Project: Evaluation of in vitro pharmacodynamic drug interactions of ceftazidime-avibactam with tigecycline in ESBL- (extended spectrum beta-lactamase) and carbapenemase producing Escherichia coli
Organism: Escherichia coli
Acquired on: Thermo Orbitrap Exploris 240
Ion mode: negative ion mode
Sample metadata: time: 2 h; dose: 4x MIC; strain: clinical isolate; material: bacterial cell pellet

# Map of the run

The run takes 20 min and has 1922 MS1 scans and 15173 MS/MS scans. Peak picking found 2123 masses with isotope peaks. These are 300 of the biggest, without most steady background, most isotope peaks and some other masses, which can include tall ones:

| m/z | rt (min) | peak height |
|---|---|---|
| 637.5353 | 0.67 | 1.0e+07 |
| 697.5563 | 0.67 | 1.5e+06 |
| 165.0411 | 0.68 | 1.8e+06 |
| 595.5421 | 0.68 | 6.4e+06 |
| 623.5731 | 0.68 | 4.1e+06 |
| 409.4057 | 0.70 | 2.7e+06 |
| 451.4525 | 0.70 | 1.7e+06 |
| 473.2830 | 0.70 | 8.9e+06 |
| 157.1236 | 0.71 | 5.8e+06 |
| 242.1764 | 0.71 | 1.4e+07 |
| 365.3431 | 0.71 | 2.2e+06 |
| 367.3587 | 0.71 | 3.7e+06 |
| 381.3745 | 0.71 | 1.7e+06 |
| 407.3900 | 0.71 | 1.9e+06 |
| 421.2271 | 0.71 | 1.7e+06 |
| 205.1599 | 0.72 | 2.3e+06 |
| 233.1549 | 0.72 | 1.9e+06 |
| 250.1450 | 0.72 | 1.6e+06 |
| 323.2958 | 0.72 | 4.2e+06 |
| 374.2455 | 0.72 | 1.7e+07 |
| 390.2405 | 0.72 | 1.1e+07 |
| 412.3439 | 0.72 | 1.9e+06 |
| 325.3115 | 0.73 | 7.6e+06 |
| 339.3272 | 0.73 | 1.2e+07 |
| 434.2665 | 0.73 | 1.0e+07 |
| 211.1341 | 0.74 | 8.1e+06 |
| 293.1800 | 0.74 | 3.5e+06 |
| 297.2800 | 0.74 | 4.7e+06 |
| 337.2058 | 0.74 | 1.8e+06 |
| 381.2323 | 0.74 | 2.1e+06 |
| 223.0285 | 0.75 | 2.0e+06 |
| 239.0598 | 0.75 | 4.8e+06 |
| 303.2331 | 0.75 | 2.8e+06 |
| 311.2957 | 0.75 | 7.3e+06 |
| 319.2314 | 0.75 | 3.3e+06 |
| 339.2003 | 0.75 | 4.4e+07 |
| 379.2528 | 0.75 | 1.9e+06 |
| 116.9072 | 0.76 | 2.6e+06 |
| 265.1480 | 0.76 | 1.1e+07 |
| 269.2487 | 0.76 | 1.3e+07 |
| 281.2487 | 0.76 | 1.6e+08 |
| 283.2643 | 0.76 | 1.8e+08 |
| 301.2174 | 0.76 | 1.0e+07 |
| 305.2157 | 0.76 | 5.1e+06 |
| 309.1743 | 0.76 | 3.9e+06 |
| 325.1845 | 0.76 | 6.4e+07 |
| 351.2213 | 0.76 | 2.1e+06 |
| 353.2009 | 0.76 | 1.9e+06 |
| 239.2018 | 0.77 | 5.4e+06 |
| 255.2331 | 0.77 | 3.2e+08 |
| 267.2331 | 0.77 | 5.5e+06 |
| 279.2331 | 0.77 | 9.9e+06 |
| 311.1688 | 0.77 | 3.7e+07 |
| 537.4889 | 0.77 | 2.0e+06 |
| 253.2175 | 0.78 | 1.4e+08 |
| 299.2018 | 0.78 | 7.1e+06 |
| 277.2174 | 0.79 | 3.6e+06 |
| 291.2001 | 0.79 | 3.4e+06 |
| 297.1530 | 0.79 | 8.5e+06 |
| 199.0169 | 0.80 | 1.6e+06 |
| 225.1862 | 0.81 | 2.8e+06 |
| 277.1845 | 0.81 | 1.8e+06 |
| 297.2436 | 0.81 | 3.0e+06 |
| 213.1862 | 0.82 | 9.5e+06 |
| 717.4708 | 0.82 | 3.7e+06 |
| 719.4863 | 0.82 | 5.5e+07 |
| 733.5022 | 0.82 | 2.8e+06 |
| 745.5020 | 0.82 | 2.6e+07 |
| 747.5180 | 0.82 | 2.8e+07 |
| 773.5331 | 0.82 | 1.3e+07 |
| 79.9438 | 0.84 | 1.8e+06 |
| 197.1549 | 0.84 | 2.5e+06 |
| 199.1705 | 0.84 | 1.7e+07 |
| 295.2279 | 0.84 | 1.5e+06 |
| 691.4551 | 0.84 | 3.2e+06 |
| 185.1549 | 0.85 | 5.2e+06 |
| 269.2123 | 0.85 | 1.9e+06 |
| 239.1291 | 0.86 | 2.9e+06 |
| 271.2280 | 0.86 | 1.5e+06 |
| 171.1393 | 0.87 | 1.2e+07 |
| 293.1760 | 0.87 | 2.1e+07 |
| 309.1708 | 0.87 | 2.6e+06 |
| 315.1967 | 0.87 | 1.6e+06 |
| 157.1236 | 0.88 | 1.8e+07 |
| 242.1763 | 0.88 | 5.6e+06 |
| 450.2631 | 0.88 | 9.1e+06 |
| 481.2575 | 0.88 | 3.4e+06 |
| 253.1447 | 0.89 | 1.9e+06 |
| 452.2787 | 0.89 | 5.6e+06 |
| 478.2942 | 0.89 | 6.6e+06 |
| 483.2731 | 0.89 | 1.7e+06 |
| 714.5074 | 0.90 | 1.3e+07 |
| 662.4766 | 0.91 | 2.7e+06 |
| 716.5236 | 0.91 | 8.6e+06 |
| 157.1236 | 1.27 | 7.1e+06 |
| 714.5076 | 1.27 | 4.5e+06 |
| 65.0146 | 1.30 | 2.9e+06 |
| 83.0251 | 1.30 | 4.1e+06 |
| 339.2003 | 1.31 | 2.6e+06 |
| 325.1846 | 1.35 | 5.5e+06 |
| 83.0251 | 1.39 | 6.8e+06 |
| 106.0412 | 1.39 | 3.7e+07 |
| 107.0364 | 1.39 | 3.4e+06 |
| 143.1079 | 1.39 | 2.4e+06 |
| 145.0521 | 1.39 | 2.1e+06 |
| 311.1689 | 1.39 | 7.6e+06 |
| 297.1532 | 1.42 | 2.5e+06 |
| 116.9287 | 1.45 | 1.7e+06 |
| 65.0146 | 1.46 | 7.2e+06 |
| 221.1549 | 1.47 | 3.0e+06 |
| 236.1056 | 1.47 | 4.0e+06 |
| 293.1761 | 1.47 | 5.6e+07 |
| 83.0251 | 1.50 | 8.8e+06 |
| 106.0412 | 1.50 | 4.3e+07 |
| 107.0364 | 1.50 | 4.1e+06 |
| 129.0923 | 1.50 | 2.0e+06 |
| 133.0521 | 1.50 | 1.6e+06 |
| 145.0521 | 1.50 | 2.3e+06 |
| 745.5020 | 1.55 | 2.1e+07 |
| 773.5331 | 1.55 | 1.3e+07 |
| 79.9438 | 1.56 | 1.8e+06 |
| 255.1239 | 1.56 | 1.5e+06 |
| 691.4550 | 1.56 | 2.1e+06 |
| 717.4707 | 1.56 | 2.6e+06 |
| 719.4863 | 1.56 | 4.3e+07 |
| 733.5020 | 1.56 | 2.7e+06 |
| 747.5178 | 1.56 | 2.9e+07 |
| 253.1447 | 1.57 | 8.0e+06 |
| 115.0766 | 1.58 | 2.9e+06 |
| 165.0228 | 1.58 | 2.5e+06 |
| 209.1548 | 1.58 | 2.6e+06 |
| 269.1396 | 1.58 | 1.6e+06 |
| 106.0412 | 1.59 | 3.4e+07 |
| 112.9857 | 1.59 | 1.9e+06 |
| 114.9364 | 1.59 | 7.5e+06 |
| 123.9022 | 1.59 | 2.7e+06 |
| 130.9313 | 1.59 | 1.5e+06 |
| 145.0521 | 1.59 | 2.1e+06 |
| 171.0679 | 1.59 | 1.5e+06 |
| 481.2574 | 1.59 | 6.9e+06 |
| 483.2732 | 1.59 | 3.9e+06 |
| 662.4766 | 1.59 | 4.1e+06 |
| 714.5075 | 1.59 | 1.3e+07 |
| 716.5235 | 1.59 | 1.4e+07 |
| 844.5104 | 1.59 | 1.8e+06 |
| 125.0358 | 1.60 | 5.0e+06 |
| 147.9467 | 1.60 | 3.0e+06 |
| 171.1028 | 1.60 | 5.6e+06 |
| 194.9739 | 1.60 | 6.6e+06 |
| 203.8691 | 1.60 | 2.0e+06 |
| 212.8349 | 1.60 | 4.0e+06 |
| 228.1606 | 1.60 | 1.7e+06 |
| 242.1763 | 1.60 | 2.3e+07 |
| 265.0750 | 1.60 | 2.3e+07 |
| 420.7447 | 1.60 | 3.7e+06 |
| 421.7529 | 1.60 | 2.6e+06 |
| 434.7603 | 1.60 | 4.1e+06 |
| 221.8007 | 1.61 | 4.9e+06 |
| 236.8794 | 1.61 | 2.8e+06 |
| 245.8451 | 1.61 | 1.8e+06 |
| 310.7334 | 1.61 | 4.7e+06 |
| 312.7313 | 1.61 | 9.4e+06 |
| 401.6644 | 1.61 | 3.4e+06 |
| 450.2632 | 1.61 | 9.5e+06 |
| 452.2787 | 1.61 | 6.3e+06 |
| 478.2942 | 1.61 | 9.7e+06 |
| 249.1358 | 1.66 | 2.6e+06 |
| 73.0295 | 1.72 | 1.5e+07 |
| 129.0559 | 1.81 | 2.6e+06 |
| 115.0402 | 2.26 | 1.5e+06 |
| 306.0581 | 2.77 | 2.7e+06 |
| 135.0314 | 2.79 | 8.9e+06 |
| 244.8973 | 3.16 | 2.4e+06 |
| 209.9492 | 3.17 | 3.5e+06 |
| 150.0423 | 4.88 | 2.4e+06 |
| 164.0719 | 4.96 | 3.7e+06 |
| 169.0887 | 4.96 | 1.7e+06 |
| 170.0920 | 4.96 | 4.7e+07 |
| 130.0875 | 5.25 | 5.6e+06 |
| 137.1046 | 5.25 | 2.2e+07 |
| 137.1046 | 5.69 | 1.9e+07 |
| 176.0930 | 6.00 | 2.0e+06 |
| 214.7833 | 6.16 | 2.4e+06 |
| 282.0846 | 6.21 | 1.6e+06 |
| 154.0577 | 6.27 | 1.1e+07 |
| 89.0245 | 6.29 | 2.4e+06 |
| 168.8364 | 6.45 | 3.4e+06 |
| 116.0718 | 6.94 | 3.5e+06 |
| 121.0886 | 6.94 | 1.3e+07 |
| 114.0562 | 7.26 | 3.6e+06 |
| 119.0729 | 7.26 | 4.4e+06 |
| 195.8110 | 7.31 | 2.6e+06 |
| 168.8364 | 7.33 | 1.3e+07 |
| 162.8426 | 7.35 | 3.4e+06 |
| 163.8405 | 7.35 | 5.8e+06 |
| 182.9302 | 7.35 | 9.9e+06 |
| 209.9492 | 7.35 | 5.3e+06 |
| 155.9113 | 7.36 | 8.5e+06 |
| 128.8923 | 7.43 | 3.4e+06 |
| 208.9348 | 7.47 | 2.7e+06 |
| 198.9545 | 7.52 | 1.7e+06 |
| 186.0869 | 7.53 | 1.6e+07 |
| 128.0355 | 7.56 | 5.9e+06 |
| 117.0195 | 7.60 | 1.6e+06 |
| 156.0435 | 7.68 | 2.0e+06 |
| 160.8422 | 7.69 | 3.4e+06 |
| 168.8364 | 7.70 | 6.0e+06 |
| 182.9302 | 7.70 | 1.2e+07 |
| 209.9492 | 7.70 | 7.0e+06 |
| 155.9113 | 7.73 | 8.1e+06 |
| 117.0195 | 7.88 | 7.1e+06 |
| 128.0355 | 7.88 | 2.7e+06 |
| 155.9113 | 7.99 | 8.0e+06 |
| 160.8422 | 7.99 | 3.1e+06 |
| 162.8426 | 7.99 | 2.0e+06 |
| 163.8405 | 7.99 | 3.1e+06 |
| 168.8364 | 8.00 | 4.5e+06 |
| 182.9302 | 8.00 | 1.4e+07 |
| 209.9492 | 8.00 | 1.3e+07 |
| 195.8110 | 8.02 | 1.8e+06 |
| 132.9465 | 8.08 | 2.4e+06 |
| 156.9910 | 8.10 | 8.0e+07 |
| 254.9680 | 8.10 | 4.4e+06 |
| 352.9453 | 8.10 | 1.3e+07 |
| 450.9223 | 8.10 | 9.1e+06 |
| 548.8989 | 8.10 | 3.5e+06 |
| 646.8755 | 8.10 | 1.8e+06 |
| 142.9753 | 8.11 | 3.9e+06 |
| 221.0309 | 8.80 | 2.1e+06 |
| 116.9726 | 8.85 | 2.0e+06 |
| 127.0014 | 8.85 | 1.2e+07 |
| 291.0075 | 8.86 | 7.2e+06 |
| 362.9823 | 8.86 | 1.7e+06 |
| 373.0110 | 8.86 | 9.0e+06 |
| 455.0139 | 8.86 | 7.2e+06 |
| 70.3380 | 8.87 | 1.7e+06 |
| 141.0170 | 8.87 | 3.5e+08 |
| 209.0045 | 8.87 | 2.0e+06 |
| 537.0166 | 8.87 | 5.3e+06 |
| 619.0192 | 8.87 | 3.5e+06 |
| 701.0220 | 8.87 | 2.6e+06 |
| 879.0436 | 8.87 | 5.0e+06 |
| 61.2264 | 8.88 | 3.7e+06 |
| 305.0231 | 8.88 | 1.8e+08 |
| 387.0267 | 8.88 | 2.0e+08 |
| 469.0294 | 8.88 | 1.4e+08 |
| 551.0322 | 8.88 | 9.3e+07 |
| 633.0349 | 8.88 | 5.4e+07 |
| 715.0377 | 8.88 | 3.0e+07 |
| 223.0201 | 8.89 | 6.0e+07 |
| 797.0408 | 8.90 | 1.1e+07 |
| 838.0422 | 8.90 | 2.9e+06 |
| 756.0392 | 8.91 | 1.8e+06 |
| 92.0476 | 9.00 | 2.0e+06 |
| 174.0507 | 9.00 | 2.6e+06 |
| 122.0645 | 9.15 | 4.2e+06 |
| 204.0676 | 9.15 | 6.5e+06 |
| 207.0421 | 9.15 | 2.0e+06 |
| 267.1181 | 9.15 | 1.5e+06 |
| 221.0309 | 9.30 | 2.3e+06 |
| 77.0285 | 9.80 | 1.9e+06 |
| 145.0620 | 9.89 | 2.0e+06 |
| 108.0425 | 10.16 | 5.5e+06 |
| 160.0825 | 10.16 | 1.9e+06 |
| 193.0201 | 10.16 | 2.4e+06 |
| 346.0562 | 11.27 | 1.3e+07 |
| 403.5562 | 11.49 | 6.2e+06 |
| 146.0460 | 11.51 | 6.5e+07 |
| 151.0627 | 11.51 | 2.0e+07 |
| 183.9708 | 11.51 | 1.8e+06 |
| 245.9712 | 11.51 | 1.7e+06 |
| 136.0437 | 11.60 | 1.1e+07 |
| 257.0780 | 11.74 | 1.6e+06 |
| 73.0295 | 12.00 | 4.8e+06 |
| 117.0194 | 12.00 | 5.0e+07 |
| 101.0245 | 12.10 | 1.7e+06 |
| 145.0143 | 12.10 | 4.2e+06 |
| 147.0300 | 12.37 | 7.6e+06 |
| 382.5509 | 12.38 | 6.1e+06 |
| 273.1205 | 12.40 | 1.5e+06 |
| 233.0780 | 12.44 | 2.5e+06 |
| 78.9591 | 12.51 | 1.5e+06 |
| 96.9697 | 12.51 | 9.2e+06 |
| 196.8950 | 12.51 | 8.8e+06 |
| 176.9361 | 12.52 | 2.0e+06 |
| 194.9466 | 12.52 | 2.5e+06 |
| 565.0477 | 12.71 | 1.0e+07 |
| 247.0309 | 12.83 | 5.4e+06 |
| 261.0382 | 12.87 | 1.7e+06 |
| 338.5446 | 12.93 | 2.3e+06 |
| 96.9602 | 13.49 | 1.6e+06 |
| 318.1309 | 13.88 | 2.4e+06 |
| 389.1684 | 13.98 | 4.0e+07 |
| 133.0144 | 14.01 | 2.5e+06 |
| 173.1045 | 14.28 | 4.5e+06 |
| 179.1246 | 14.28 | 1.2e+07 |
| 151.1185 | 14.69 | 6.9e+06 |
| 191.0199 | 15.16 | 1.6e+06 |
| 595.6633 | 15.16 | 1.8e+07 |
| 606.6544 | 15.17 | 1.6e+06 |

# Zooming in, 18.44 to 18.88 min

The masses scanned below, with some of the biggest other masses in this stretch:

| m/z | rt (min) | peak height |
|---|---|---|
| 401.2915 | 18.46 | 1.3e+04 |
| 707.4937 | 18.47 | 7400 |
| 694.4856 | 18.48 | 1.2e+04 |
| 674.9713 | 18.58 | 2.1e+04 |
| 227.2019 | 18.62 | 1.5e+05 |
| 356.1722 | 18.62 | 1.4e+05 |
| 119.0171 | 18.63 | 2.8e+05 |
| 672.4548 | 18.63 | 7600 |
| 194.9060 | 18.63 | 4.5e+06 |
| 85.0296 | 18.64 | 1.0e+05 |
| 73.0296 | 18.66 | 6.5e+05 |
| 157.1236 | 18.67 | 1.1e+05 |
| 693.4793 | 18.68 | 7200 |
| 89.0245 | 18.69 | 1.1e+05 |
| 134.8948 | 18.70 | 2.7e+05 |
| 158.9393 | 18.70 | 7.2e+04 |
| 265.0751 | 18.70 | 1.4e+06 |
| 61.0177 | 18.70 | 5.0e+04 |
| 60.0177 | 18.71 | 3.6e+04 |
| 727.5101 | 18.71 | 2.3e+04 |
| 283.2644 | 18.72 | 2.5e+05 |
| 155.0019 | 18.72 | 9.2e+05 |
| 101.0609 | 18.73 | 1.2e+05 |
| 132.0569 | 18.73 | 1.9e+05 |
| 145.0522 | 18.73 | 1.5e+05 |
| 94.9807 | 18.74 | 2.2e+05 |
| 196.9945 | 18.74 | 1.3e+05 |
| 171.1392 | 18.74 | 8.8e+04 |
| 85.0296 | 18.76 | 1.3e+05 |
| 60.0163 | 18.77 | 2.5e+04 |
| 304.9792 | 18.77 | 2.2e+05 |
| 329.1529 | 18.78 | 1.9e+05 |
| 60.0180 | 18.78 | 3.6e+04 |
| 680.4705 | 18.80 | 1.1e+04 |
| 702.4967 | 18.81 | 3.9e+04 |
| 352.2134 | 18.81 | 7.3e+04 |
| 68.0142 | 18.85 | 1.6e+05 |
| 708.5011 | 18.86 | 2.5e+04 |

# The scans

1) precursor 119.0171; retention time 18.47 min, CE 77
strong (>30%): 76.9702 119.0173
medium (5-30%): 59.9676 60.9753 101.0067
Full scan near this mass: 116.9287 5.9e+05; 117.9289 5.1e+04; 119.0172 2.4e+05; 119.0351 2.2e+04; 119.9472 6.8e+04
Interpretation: Tentative composition C4H7O2S-. Estimated probability 0.51. Class: Sulfonyls.
Fragment ions: 60.9753 CHOS- (loss of C3H6O) | 76.9702 CHO2S- (loss of C3H6) | 101.0067 C4H5OS- (loss of H2O) | 119.0173 precursor

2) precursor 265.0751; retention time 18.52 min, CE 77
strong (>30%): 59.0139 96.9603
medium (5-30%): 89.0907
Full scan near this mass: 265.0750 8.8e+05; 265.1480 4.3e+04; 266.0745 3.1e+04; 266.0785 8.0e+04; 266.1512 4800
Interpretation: Tentative composition C10H17O6S-. Estimated probability 0.83.
Fragment ions: 59.0139 C2H3O2- | 96.9603 HO4S-

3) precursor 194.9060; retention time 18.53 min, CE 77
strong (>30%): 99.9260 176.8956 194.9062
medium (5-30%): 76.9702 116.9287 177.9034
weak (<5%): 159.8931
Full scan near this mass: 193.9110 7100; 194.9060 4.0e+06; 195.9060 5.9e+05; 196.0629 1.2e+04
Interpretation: Likely inorganic or metal-containing ion. Estimated probability 0.80.

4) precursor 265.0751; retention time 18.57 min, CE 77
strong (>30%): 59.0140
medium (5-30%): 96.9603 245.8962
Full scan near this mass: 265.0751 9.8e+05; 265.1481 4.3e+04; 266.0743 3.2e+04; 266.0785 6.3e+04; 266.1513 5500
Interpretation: Likely formula C10H18O6S ([M-H]-, ion C10H17O6S-). Estimated probability 0.74.
Fragment ions: 59.0140 C2H3O2- | 96.9603 HO4S-

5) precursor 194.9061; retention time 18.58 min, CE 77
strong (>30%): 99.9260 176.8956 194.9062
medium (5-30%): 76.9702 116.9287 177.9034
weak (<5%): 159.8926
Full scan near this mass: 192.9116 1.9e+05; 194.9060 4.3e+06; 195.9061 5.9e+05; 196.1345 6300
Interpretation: Likely inorganic or metal-containing ion. Estimated probability 0.80.

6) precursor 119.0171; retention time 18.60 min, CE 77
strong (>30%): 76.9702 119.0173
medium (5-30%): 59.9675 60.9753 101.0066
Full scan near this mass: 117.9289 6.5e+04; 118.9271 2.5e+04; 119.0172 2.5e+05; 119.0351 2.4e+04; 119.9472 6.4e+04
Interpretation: Tentative composition C4H7O2S-. Estimated probability 0.51. Class: Sulfonyls.
Fragment ions: 60.9753 CHOS- (loss of C3H6O) | 76.9702 CHO2S- (loss of C3H6) | 101.0066 C4H5OS- (loss of H2O) | 119.0173 precursor

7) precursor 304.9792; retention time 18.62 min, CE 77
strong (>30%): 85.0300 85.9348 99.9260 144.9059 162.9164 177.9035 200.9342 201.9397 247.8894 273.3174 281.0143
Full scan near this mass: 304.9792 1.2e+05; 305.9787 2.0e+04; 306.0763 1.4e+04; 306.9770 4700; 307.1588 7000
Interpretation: Likely inorganic or metal-containing ion. Estimated probability 0.80.

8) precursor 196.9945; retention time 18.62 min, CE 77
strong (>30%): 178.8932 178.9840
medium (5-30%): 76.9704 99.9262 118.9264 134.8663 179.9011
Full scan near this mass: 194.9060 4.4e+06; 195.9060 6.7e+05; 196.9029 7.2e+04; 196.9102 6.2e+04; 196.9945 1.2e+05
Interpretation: Likely inorganic or metal-containing ion. Estimated probability 0.80. The spectrum may be mixed.

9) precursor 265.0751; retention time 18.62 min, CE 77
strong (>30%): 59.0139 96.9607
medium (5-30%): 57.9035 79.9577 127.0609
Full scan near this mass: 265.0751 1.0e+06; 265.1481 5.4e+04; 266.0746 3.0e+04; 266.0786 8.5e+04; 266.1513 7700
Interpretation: Likely formula C10H18O6S ([M-H]-, ion C10H17O6S-). This scan alone may not settle the call. Estimated probability 0.76.
Fragment ions: 59.0139 C2H3O2- | 96.9607 HO4S-

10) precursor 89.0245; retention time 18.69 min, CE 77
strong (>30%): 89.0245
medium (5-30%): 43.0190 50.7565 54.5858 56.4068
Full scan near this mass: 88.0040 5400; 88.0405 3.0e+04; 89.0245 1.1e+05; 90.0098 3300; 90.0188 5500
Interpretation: Ion formula C3H5O3-; adduct and structure open. This scan alone may not settle the call.

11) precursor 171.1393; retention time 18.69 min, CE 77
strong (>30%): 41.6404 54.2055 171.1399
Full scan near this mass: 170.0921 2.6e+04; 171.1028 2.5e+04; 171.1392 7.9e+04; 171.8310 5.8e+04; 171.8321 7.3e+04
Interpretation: Ion formula C10H19O2-; adduct and structure open. This scan alone may not settle the call.

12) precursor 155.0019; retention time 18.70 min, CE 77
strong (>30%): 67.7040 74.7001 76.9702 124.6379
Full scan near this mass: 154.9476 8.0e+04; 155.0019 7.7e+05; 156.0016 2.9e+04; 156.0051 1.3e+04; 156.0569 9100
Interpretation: Tentative composition C3H7O5S-. This scan alone may not settle the call.

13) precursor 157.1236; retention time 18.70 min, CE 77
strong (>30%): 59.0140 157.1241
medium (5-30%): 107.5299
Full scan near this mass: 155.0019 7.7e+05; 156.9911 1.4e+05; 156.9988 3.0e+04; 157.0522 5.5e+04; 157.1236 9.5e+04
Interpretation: Ion formula C9H17O2-; adduct and structure open. This scan alone may not settle the call. Estimated probability 0.98. The spectrum may be mixed.
Fragment ions: 59.0140 C2H3O2- (loss of C7H14) | 157.1241 precursor

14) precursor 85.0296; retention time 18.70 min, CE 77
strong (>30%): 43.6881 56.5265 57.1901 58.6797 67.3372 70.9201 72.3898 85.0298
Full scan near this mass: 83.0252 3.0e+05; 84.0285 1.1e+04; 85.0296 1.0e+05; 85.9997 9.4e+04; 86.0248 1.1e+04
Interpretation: Ion formula C4H5O2-; adduct and structure open. This scan alone may not settle the call. Some main peaks are unassigned, so the spectrum may be mixed.

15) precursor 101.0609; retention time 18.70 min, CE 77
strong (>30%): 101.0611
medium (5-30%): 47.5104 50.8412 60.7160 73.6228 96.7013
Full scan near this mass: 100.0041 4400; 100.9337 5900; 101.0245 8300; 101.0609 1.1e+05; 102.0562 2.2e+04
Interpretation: Ion formula C5H9O2-; adduct and structure open. This scan alone may not settle the call.

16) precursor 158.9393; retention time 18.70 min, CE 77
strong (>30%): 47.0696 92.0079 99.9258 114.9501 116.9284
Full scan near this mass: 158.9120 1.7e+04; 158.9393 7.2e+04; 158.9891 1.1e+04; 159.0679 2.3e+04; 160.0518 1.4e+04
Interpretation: Likely inorganic or metal-containing ion. Estimated probability 0.65.

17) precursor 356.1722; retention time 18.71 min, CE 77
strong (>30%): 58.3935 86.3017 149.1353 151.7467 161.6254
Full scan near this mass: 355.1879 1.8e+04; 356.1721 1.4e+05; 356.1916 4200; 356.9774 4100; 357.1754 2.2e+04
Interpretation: Tentative composition C17H26NO7-. This scan alone may not settle the call. Some main peaks are unassigned, so the spectrum may be mixed.

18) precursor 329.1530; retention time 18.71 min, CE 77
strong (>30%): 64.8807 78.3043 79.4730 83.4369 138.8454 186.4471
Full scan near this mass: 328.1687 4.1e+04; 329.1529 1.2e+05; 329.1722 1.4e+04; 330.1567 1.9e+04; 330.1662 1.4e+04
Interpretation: Tentative composition C17H26ClO4-. This scan alone may not settle the call. Some main peaks are unassigned, so the spectrum may be mixed.

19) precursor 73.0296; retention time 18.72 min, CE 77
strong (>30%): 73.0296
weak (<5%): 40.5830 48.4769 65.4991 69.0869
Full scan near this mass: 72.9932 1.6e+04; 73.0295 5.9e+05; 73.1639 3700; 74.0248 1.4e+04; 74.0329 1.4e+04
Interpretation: Ion formula C3H5O2-; adduct and structure open. This scan alone may not settle the call.

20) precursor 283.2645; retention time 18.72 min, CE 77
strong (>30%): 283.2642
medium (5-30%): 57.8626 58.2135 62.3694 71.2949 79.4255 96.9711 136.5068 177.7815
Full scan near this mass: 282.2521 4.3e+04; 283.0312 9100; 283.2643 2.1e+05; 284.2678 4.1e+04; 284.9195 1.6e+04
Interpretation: Tentative composition C18H35O2-. This scan alone may not settle the call.

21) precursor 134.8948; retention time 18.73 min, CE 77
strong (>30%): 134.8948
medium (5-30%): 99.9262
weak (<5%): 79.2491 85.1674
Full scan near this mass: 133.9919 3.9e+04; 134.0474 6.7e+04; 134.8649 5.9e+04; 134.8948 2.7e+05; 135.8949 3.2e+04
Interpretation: Likely inorganic or metal-containing ion. This scan alone may not settle the call. Estimated probability 0.78.

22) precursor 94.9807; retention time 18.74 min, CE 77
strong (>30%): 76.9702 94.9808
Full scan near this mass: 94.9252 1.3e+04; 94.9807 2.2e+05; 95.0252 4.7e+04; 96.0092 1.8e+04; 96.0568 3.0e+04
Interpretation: Ion formula CH3O3S-; adduct and structure open. This scan alone may not settle the call. Estimated probability 0.98.
Fragment ions: 76.9702 CHO2S- (loss of H2O) | 94.9808 precursor
Ranked candidates for CH4O3S [M-H]-: 26% Methanesulfonic acid, CS(=O)(=O)O | 5% C=S(=O)(O)O | 3% hydroxymethanesulfinic acid, O=S(O)CO | 66% not listed

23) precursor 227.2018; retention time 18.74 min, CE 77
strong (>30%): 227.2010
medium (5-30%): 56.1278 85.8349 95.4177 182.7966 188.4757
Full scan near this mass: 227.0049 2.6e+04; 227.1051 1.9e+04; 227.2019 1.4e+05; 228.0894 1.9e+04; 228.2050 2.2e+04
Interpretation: Ion formula C14H27O2-; adduct and structure open. This scan alone may not settle the call.

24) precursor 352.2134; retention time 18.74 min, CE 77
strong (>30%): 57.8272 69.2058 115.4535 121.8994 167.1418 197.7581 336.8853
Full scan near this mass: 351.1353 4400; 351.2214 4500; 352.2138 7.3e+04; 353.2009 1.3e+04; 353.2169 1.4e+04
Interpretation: Tentative composition C19H30NO5-. Some main peaks are unassigned, so the spectrum may be mixed.

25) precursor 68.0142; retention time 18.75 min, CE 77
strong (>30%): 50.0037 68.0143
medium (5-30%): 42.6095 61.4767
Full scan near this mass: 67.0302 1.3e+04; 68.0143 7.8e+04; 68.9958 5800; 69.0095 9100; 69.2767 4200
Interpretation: Likely formula C3H3NO ([M-H]-, ion C3H2NO-). This scan alone may not settle the call. Estimated probability 0.84.
Fragment ions: 50.0037 C3N- (loss of H2O) | 68.0143 precursor

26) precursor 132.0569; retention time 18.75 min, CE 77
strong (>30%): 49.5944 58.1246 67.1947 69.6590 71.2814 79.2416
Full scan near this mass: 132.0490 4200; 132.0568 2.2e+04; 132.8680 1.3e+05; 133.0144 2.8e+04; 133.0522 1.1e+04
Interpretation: Ion formula C7H6N3-; adduct and structure open. This scan alone may not settle the call. Some main peaks are unassigned, so the spectrum may be mixed.

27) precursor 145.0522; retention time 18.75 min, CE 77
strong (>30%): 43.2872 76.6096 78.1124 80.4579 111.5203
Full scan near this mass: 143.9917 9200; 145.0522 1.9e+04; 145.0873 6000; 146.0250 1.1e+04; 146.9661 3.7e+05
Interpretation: Ion formula C7H5N4-; adduct and structure open. This scan alone may not settle the call. Some main peaks are unassigned, so the spectrum may be mixed.

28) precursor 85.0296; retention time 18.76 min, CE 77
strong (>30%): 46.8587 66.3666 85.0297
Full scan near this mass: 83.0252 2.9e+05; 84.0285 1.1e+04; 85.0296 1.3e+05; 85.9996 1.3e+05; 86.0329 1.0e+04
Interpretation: Ion formula C4H5O2-; adduct and structure open. This scan alone may not settle the call.

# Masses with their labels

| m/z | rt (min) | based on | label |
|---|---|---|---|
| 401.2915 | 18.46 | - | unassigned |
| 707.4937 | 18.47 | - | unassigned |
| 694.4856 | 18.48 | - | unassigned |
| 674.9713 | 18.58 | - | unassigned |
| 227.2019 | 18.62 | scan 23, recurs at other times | probably C14H27O2- (perhaps background, or a peak's tail) |
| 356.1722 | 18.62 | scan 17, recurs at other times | tentatively C17H26NO7- (the spectrum may be mixed) (perhaps background, or a peak's tail) |
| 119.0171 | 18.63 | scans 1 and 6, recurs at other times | tentatively C4H7O2S- (perhaps background, or a peak's tail) |
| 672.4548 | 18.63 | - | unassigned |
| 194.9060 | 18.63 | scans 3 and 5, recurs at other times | probably an inorganic or metal-containing ion (perhaps background, or a peak's tail) |
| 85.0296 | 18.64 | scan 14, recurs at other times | probably C4H5O2- (the spectrum may be mixed) (perhaps background, or a peak's tail) |
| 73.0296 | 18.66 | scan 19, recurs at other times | probably C3H5O2- (perhaps background, or a peak's tail) |
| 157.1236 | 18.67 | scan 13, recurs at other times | probably C9H17O2- (the spectrum may be mixed) (perhaps background, or a peak's tail) |
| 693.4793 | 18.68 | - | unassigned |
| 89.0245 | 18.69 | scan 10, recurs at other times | probably C3H5O3- (perhaps background, or a peak's tail) |
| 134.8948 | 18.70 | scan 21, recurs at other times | probably an inorganic or metal-containing ion (perhaps background, or a peak's tail) |
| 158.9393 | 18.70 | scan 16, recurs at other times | probably an inorganic or metal-containing ion (perhaps background, or a peak's tail) |
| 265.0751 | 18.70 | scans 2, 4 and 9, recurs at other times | probably C10H18O6S [M-H]- (perhaps background, or a peak's tail) |
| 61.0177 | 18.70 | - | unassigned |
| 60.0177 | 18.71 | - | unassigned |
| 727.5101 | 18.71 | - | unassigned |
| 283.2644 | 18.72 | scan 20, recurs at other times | tentatively C18H35O2- (perhaps background, or a peak's tail) |
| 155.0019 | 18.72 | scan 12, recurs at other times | tentatively C3H7O5S- (perhaps background, or a peak's tail) |
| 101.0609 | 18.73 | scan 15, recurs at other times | probably C5H9O2- (perhaps background, or a peak's tail) |
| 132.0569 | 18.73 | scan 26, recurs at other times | probably C7H6N3- (the spectrum may be mixed) (perhaps background, or a peak's tail) |
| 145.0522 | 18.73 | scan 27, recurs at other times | probably C7H5N4- (the spectrum may be mixed) (perhaps background, or a peak's tail) |
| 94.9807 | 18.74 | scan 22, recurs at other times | probably CH3O3S- (perhaps background, or a peak's tail) |
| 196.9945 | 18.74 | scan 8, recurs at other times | probably an inorganic or metal-containing ion (perhaps background, or a peak's tail) |
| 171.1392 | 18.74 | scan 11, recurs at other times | probably C10H19O2- (perhaps background, or a peak's tail) |
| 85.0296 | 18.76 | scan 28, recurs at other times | probably C4H5O2- (perhaps background, or a peak's tail) |
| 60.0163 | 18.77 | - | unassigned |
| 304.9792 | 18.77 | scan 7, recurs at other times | probably an inorganic or metal-containing ion (perhaps background, or a peak's tail) |
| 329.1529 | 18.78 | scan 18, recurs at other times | tentatively C17H26ClO4- (the spectrum may be mixed) (perhaps background, or a peak's tail) |
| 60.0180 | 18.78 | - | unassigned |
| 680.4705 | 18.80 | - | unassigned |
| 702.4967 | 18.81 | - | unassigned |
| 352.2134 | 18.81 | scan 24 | tentatively C19H30NO5- (the spectrum may be mixed) |
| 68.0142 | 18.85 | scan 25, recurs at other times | probably C3H3NO [M-H]- (perhaps background, or a peak's tail) |
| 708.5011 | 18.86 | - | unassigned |